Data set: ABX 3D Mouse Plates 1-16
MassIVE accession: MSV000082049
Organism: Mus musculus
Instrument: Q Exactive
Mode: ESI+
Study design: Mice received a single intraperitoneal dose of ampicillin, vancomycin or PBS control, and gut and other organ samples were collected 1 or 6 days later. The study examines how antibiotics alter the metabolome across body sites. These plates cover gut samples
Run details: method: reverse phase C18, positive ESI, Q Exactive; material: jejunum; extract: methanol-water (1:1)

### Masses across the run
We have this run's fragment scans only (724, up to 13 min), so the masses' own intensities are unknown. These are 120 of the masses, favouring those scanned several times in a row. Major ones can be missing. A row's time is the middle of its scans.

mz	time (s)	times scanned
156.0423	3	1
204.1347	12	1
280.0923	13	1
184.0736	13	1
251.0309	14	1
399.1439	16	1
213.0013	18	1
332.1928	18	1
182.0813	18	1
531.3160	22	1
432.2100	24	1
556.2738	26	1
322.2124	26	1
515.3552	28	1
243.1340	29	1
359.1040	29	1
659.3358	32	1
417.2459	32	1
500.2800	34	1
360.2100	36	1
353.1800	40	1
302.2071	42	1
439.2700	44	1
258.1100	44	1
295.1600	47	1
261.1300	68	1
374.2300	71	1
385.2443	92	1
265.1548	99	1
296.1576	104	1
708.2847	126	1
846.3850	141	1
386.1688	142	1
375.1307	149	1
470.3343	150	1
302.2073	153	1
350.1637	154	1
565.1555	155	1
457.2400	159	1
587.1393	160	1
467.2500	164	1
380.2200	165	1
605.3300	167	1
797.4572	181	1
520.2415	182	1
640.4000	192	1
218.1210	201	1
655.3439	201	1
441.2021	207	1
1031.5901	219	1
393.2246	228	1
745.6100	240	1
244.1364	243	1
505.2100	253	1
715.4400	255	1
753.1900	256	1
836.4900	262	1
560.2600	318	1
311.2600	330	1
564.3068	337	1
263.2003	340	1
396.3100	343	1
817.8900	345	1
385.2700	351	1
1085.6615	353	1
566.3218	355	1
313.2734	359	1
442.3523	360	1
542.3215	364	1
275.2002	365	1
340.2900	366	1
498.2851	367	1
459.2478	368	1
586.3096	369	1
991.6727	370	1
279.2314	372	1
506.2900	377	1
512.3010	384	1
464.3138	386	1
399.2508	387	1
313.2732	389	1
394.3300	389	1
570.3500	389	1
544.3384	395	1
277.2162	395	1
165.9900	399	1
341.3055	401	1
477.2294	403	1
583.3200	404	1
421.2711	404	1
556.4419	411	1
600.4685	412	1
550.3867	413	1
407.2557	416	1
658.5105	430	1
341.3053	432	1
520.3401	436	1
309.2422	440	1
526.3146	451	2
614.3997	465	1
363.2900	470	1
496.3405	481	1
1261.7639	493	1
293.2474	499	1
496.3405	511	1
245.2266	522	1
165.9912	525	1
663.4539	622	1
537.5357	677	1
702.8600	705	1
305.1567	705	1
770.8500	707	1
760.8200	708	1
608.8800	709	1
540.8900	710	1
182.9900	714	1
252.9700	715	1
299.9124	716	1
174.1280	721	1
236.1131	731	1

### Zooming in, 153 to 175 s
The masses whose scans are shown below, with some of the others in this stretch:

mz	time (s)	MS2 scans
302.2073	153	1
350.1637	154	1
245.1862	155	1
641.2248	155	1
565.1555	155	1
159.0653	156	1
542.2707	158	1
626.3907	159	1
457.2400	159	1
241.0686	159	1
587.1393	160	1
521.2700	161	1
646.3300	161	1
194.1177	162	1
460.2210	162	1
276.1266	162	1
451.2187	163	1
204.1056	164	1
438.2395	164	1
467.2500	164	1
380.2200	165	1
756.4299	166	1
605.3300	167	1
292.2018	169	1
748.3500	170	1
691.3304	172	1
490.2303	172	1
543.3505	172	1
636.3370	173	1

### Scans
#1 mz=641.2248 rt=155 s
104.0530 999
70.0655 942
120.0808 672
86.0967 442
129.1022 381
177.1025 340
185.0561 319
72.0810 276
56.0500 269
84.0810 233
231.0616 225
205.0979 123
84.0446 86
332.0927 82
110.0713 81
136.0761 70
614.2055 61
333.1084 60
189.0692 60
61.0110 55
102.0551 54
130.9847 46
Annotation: Likely formula C26H36N6O11S ([M+H]+, ion C26H37N6O11S+).
Peak formulas, by exact mass: 231.0616: C8H11N2O6+ | 205.0979: C11H13N2O2+ | 185.0561: C7H9N2O4+ | 177.1025: C10H13N2O+ | 136.0761: C8H10NO+ | 129.1022: C6H13N2O+ | 120.0808: C8H10N+ | 110.0713: C5H8N3+ | 104.0530: C4H10NS+ | 102.0551: C4H8NO2+ | 86.0967: C5H12N+ | 84.0810: C5H10N+ | 84.0446: C4H6NO+ | 72.0810: C4H10N+ | 70.0655: C4H8N+ | 61.0110: C2H5S+ | 56.0500: C3H6N+
Candidates for C26H36N6O11S [M+H]+, with the chance of each: 0.17 CSCCC(NC(=O)C(CC(=O)O)NC(=O)C(N)CC(=O)O)C(=O)NCC(=O)NC(Cc1ccccc1)C(=O)NCC(=O)O (in silico) | 0.83 not listed

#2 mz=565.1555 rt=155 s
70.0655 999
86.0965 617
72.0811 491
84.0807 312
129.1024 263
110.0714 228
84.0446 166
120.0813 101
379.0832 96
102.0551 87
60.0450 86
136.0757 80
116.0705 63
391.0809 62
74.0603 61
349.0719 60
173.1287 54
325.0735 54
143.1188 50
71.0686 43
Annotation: Fragments with one fitting formula: 173.1287 C8H17N2O2+, 136.0757 C8H10NO+, 129.1024 C6H13N2O+, 120.0813 C8H10N+, 116.0705 C5H10NO2+, 110.0714 C5H8N3+, 102.0551 C4H8NO2+, 86.0965 C5H12N+, 84.0807 C5H10N+, 84.0446 C4H6NO+, 74.0603 C3H8NO+, 72.0811 C4H10N+, 70.0655 C4H8N+, 60.0450 C2H6NO+.

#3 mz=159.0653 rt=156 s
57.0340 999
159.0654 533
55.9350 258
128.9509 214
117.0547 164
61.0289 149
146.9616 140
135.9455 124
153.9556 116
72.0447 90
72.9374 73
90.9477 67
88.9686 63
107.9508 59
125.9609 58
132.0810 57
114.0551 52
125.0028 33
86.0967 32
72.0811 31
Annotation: Best ion formula, uncertain: C7H11O4+.
Peak formulas, by exact mass: 159.0654: precursor | 117.0547: C5H9O3+ loss of C2H2O | 61.0289: C2H5O2+ loss of C5H6O2 | 57.0340: C3H5O+
Candidates, with the chance of each: 0.28 Glyceryl diacetate, CC(=O)OCC(CO)OC(C)=O as [M+H-H2O]+ | 0.06 (3-acetyloxy-2-hydroxypropyl) acetate, CC(=O)OCC(O)COC(C)=O as [M+H-H2O]+ | 0.03 2-acetyloxyprop-1-enyl acetate, CC(=O)OC=C(C)OC(C)=O as [M+H]+ | 0.63 not listed

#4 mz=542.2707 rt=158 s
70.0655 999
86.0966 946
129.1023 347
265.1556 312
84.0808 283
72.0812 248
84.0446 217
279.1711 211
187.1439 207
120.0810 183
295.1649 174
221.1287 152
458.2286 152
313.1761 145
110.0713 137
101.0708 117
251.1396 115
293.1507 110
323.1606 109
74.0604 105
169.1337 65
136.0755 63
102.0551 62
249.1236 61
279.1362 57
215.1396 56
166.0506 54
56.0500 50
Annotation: Likely formula C25H39N3O10 ([M+H]+, ion C25H40N3O10+). Likely class: Carboxylic acids and derivatives.
Peak formulas, by exact mass: 458.2286: C24H32N3O6+ | 323.1606: C16H23N2O5+ | 313.1761: C15H25N2O5+ | 295.1649: C15H23N2O4+ | 293.1507: C15H21N2O4+ | 279.1711: C15H23N2O3+ | 265.1556: C14H21N2O3+ | 251.1396: C13H19N2O3+ | 249.1236: C13H17N2O3+ | 221.1287: C12H17N2O2+ | 215.1396: C10H19N2O3+ | 187.1439: C9H19N2O2+ | 169.1337: C9H17N2O+ | 166.0506: C8H8NO3+ | 136.0755: C8H10NO+ | 129.1023: C6H13N2O+ | 120.0810: C8H10N+ | 110.0713: C5H8N3+ | 102.0551: C4H8NO2+ | 101.0708: C4H9N2O+ | 86.0966: C5H12N+ | 84.0808: C5H10N+ | 84.0446: C4H6NO+ | 74.0604: C3H8NO+ | 72.0812: C4H10N+ | 70.0655: C4H8N+ | 56.0500: C3H6N+
Candidates for C25H39N3O10 [M+H]+, with the chance of each: 0.17 CCC(C)C(NC(=O)C(NCC(=O)C(O)C(O)C(O)CO)C(C)O)C(=O)NC(Cc1ccccc1)C(=O)O (in silico) | 0.83 not listed

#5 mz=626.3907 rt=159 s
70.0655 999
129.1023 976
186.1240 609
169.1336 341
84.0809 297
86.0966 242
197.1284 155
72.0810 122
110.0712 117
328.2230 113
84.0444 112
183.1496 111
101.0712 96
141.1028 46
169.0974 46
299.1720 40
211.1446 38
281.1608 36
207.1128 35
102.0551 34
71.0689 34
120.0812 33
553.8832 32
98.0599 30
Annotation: Likely formula C29H51N7O8 ([M+H]+, ion C29H52N7O8+).
Peak formulas, by exact mass: 328.2230: C16H30N3O4+ | 299.1720: C13H23N4O4+ | 197.1284: C10H17N2O2+ | 186.1240: C8H16N3O2+ | 183.1496: C10H19N2O+ | 169.1336: C9H17N2O+ | 169.0974: C8H13N2O2+ | 141.1028: C7H13N2O+ | 129.1023: C6H13N2O+ | 110.0712: C5H8N3+ | 101.0712: C4H9N2O+ | 86.0966: C5H12N+ | 84.0809: C5H10N+ | 84.0444: C4H6NO+ | 72.0810: C4H10N+ | 70.0655: C4H8N+

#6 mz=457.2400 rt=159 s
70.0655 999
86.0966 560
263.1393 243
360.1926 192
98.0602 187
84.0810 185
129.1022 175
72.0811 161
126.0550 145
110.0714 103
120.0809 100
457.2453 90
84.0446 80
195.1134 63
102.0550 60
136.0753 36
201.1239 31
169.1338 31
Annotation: Fragments with one fitting formula: 129.1022 C6H13N2O+, 126.0550 C6H8NO2+, 120.0809 C8H10N+, 110.0714 C5H8N3+, 102.0550 C4H8NO2+, 98.0602 C5H8NO+, 86.0966 C5H12N+, 84.0810 C5H10N+, 84.0446 C4H6NO+, 72.0811 C4H10N+, 70.0655 C4H8N+. Tentative formulas, best first: C19H33N6O7+, score 0.22.

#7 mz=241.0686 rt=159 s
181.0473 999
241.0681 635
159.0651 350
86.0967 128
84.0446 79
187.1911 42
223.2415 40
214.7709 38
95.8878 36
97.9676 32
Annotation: Neutral losses: C2H4O2 to 181.0473. Fragments with one fitting formula: 84.0446 C4H6NO+.

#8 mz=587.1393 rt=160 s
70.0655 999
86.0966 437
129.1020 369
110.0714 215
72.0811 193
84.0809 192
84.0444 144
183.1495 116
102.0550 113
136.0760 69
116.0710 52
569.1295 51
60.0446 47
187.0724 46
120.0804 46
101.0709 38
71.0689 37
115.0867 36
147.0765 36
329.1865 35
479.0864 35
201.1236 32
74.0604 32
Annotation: Fragments with one fitting formula: 136.0760 C8H10NO+, 116.0710 C5H10NO2+, 110.0714 C5H8N3+, 102.0550 C4H8NO2+, 86.0966 C5H12N+, 84.0809 C5H10N+, 84.0444 C4H6NO+, 72.0811 C4H10N+, 70.0655 C4H8N+.

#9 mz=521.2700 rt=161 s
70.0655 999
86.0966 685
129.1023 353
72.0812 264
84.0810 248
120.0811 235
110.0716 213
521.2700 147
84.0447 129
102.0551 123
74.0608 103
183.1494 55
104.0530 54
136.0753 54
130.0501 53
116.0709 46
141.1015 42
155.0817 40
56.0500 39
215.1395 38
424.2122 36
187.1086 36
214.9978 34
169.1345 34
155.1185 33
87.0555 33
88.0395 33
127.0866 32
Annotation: Best ion formula, uncertain: C22H38N6NaO7+. This ion alone may not settle the call.
Peak formulas, by exact mass: 521.2700: precursor | 183.1494: C10H19N2O+ | 136.0753: C8H10NO+ | 130.0501: C5H8NO3+ | 129.1023: C6H13N2O+ | 120.0811: C8H10N+ | 116.0709: C5H10NO2+ | 110.0716: C5H8N3+ | 102.0551: C4H8NO2+ | 86.0966: C5H12N+ | 84.0810: C5H10N+ | 84.0447: C4H6NO+ | 74.0608: C3H8NO+ | 72.0812: C4H10N+ | 70.0655: C4H8N+

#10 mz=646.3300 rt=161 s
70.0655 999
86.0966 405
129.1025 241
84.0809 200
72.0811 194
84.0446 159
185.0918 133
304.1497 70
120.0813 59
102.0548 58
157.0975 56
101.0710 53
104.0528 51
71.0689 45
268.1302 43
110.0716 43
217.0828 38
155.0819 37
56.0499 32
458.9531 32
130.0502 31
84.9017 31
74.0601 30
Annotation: Fragments with one fitting formula: 157.0975 C7H13N2O2+, 129.1025 C6H13N2O+, 120.0813 C8H10N+, 102.0548 C4H8NO2+, 101.0710 C4H9N2O+, 86.0966 C5H12N+, 84.0809 C5H10N+, 84.0446 C4H6NO+, 72.0811 C4H10N+, 70.0655 C4H8N+.

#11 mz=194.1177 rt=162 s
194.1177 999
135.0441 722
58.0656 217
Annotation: Tentatively (4-carboxyphenyl)methyl-trimethylazanium, C[N+](C)(C)Cc1ccc(C(=O)O)cc1 (C11H16NO2, [M]+).
Peak formulas, by exact mass: 194.1177: precursor | 135.0441: C8H7O2+ loss of C3H9N | 58.0656: C3H8N+
Candidates for C11H16NO2 [M]+, with the chance of each: 0.58 (4-carboxyphenyl)methyl-trimethylazanium, C[N+](C)(C)Cc1ccc(C(=O)O)cc1 | 0.06 (3-carboxyphenyl)methyl-trimethylazanium, C[N+](C)(C)Cc1cccc(C(=O)O)c1 | 0.36 not listed

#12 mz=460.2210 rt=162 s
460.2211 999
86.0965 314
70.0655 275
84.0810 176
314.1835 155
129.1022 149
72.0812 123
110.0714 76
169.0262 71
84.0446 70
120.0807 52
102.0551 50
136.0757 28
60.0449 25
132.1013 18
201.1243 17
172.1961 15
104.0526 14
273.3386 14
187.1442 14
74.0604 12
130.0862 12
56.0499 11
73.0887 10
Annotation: Likely formula C25H31N3O4 ([M+Na]+, ion C25H31N3NaO4+).
Peak formulas, by exact mass: 460.2211: precursor | 314.1835: C16H25N3NaO2+ | 187.1442: C9H19N2O2+ | 169.0262: C9H6NaO2+ | 136.0757: C8H10NO+ | 132.1013: C6H14NO2+ | 129.1022: C6H13N2O+ | 120.0807: C8H10N+ | 110.0714: C5H8N3+ | 102.0551: C4H8NO2+ | 86.0965: C5H12N+ | 84.0810: C5H10N+ | 84.0446: C4H6NO+ | 72.0812: C4H10N+ | 70.0655: C4H8N+ | 60.0449: C2H6NO+
Candidates for C25H31N3O4 [M+Na]+, with the chance of each: 0.14 Dicoumaroyl Spermidine, O=C(C=Cc1ccc(O)cc1)NCCCCNCCCNC(=O)C=Cc1ccc(O)cc1 | 0.13 O=C1CC(c2ccc(O)cc2)NCCCN(C(=O)C=Cc2ccc(O)cc2)CCCCN1 | 0.08 Lunarine, O=C1CCC23C=CC(=O)NCCCCNCCCNC(=O)C=Cc4ccc(c2c4)OC3C1 | 0.65 not listed

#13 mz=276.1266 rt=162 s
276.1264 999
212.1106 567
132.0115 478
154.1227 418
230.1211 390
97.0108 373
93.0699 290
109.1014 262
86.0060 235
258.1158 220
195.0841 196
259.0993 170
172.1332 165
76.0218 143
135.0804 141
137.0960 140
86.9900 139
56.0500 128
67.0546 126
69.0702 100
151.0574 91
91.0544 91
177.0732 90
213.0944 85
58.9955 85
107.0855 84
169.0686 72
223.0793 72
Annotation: Tentatively 2-(7-carboxyheptyl)-1,3-thiazolidine-4-carboxylic acid, O=C(O)CCCCCCCC1NC(C(=O)O)CS1 (C12H21NO4S, [M+H]+).
Peak formulas, by exact mass: 276.1264: precursor | 259.0993: C12H19O4S+ loss of NH3 | 258.1158: C12H20NO3S+ loss of H2O | 230.1211: C11H20NO2S+ loss of CH2O2 | 223.0793: C12H15O2S+ loss of 2 H2O + NH3 | 213.0944: C11H17O2S+ loss of CH5NO2 | 212.1106: C11H18NOS+ loss of CH2O2 + H2O | 195.0841: C11H15OS+ | 177.0732: C11H13S+ | 172.1332: C9H18NO2+ | 169.0686: C9H13OS+ | 154.1227: C9H16NO+ | 151.0574: C9H11S+ | 137.0960: C9H13O+ | 135.0804: C9H11O+ | 132.0115: C4H6NO2S+ | 109.1014: C8H13+ | 107.0855: C8H11+ | 97.0108: C5H5S+ | 93.0699: C7H9+ | 91.0544: C7H7+ | 86.9900: C3H3OS+ | 86.0060: C3H4NS+ | 76.0218: C2H6NS+ | 69.0702: C5H9+ | 67.0546: C5H7+ | 58.9955: C2H3S+ | 56.0500: C3H6N+
Candidates for C12H21NO4S [M+H]+, with the chance of each: 0.68 2-(7-carboxyheptyl)-1,3-thiazolidine-4-carboxylic acid, O=C(O)CCCCCCCC1NC(C(=O)O)CS1 | 0.32 not listed

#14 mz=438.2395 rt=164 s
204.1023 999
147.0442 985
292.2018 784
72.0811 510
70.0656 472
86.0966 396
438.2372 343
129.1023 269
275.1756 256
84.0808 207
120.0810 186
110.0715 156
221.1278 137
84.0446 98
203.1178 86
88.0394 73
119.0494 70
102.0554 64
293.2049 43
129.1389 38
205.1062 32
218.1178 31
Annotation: Elutes with scan 12, and together they fit one molecule, C25H31N3O4, as [M+Na]+ there and [M+H]+ here. Tentatively Dicoumaroyl Spermidine, O=C(C=Cc1ccc(O)cc1)NCCCCNCCCNC(=O)C=Cc1ccc(O)cc1 (C25H31N3O4, [M+H]+).
Peak formulas, by exact mass: 438.2372: precursor | 292.2018: C16H26N3O2+ | 275.1756: C16H23N2O2+ | 221.1278: C12H17N2O2+ | 204.1023: C12H14NO2+ | 203.1178: C12H15N2O+ | 147.0442: C9H7O2+ | 129.1023: C6H13N2O+ | 120.0810: C8H10N+ | 119.0494: C8H7O+ | 110.0715: C5H8N3+ | 102.0554: C4H8NO2+ | 88.0394: C3H6NO2+ | 86.0966: C5H12N+ | 84.0808: C5H10N+ | 84.0446: C4H6NO+ | 72.0811: C4H10N+ | 70.0656: C4H8N+
Candidates for C25H31N3O4 [M+H]+, with the chance of each: 0.51 Dicoumaroyl Spermidine, O=C(C=Cc1ccc(O)cc1)NCCCCNCCCNC(=O)C=Cc1ccc(O)cc1 | 0.09 O=C1CC(c2ccc(O)cc2)NCCCN(C(=O)C=Cc2ccc(O)cc2)CCCCN1 | 0.03 O=C1CC(c2ccc(O)cc2)NCCCCN(C(=O)C=Cc2ccc(O)cc2)CCCN1 (in silico) | 0.37 not listed

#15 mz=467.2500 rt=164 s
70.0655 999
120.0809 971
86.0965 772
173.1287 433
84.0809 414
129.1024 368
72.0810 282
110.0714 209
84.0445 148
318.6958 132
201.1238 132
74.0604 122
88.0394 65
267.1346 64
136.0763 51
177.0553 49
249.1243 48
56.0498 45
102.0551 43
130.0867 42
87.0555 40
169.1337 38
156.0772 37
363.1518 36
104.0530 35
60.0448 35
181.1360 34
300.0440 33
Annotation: Likely formula C22H34N4O7 ([M+H]+, ion C22H35N4O7+).
Peak formulas, by exact mass: 267.1346: C13H19N2O4+ | 249.1243: C13H17N2O3+ | 201.1238: C9H17N2O3+ | 177.0553: C10H9O3+ | 173.1287: C8H17N2O2+ | 136.0763: C8H10NO+ | 130.0867: C6H12NO2+ | 129.1024: C6H13N2O+ | 120.0809: C8H10N+ | 110.0714: C5H8N3+ | 102.0551: C4H8NO2+ | 88.0394: C3H6NO2+ | 87.0555: C3H7N2O+ | 86.0965: C5H12N+ | 84.0809: C5H10N+ | 84.0445: C4H6NO+ | 74.0604: C3H8NO+ | 72.0810: C4H10N+ | 70.0655: C4H8N+ | 56.0498: C3H6N+

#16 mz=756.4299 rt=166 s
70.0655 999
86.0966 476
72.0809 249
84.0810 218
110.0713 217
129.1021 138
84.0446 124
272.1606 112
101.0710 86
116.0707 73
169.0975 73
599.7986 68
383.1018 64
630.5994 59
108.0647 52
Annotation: Fragments with one fitting formula: 169.0975 C8H13N2O2+, 116.0707 C5H10NO2+, 110.0713 C5H8N3+, 101.0710 C4H9N2O+, 86.0966 C5H12N+, 84.0810 C5H10N+, 84.0446 C4H6NO+, 72.0809 C4H10N+, 70.0655 C4H8N+.

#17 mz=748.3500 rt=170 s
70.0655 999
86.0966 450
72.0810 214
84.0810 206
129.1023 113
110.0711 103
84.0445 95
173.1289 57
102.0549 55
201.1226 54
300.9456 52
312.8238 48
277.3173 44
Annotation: Best ion formula, uncertain: C32H51N7NaO12+. This ion alone may not settle the call.
Peak formulas, by exact mass: 173.1289: C8H17N2O2+ | 129.1023: C6H13N2O+ | 110.0711: C5H8N3+ | 102.0549: C4H8NO2+ | 86.0966: C5H12N+ | 84.0810: C5H10N+ | 84.0445: C4H6NO+ | 72.0810: C4H10N+ | 70.0655: C4H8N+

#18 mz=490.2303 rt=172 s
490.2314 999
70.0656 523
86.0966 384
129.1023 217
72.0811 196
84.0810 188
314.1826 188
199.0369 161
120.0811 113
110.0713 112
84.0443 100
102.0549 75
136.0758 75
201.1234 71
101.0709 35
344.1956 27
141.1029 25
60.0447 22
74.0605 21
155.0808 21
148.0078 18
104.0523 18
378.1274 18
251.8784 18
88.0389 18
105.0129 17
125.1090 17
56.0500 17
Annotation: Likely formula C26H33N3O5 ([M+Na]+, ion C26H33N3NaO5+). This ion alone may not settle the call.
Peak formulas, by exact mass: 490.2314: precursor | 344.1956: C17H27N3NaO3+ | 201.1234: C9H17N2O3+ | 199.0369: C10H8NaO3+ | 141.1029: C7H13N2O+ | 136.0758: C8H10NO+ | 129.1023: C6H13N2O+ | 120.0811: C8H10N+ | 110.0713: C5H8N3+ | 102.0549: C4H8NO2+ | 101.0709: C4H9N2O+ | 86.0966: C5H12N+ | 84.0810: C5H10N+ | 84.0443: C4H6NO+ | 72.0811: C4H10N+ | 70.0656: C4H8N+ | 60.0447: C2H6NO+

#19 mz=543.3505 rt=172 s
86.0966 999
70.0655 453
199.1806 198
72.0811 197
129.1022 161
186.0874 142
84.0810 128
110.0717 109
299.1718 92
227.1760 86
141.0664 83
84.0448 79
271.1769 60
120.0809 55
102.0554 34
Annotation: Likely formula C25H46N6O7 ([M+H]+, ion C25H47N6O7+). Likely class: Carboxylic acids and derivatives. A better scan would help confirm this.
Peak formulas, by exact mass: 299.1718: C13H23N4O4+ | 271.1769: C12H23N4O3+ | 227.1760: C12H23N2O2+ | 199.1806: C11H23N2O+ | 186.0874: C7H12N3O3+ | 141.0664: C6H9N2O2+ | 129.1022: C6H13N2O+ | 120.0809: C8H10N+ | 110.0717: C5H8N3+ | 86.0966: C5H12N+ | 84.0810: C5H10N+ | 84.0448: C4H6NO+ | 72.0811: C4H10N+ | 70.0655: C4H8N+

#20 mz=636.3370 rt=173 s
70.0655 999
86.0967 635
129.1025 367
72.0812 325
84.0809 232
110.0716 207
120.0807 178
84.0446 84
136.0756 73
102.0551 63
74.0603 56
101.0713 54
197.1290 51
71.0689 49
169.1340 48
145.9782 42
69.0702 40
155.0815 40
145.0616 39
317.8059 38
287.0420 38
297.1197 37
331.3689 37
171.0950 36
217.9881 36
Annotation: Fragments with one fitting formula: 129.1025 C6H13N2O+, 120.0807 C8H10N+, 110.0716 C5H8N3+, 102.0551 C4H8NO2+, 101.0713 C4H9N2O+, 86.0967 C5H12N+, 84.0809 C5H10N+, 84.0446 C4H6NO+, 74.0603 C3H8NO+, 72.0812 C4H10N+, 70.0655 C4H8N+.

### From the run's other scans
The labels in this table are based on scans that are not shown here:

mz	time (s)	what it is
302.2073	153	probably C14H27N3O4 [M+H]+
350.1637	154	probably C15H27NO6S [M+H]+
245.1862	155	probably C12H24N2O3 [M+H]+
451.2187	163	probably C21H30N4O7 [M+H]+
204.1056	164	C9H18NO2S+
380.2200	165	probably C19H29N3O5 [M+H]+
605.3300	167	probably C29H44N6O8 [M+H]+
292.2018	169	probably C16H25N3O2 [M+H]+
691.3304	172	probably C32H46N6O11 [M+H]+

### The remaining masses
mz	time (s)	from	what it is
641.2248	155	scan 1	probably C26H36N6O11S [M+H]+
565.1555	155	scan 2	unlabelled
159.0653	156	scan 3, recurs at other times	tentatively C7H11O4+ (perhaps background, or a peak's tail)
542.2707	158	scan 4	probably C25H39N3O10 [M+H]+
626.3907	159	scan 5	probably C29H51N7O8 [M+H]+
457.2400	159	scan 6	unlabelled
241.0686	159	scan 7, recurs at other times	unlabelled (perhaps background, or a peak's tail)
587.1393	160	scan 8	unlabelled
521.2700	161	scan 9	tentatively C22H38N6NaO7+
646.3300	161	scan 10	unlabelled
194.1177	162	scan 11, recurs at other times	tentatively (4-carboxyphenyl)methyl-trimethylazanium, C11H16NO2 [M]+, usually a lab contaminant (perhaps background, or a peak's tail)
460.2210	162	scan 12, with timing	probably [M+Na]+ of the molecule that gives 438.2395 (tentatively Dicoumaroyl Spermidine)
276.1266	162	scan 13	tentatively 2-(7-carboxyheptyl)-1,3-thiazolidine-4-carboxylic acid, C12H21NO4S [M+H]+
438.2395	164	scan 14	tentatively Dicoumaroyl Spermidine, C25H31N3O4 [M+H]+
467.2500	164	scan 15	probably C22H34N4O7 [M+H]+
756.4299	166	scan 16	unlabelled
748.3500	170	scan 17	tentatively C32H51N7NaO12+
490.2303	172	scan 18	probably C26H33N3O5 [M+Na]+
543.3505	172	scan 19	probably C25H46N6O7 [M+H]+
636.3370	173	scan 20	unlabelled

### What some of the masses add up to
- At 164 s, 2 masses probably come from one molecule, tentatively Dicoumaroyl Spermidine (C25H31N3O4): 438.2395 [M+H]+ and 460.2210 [M+Na]+.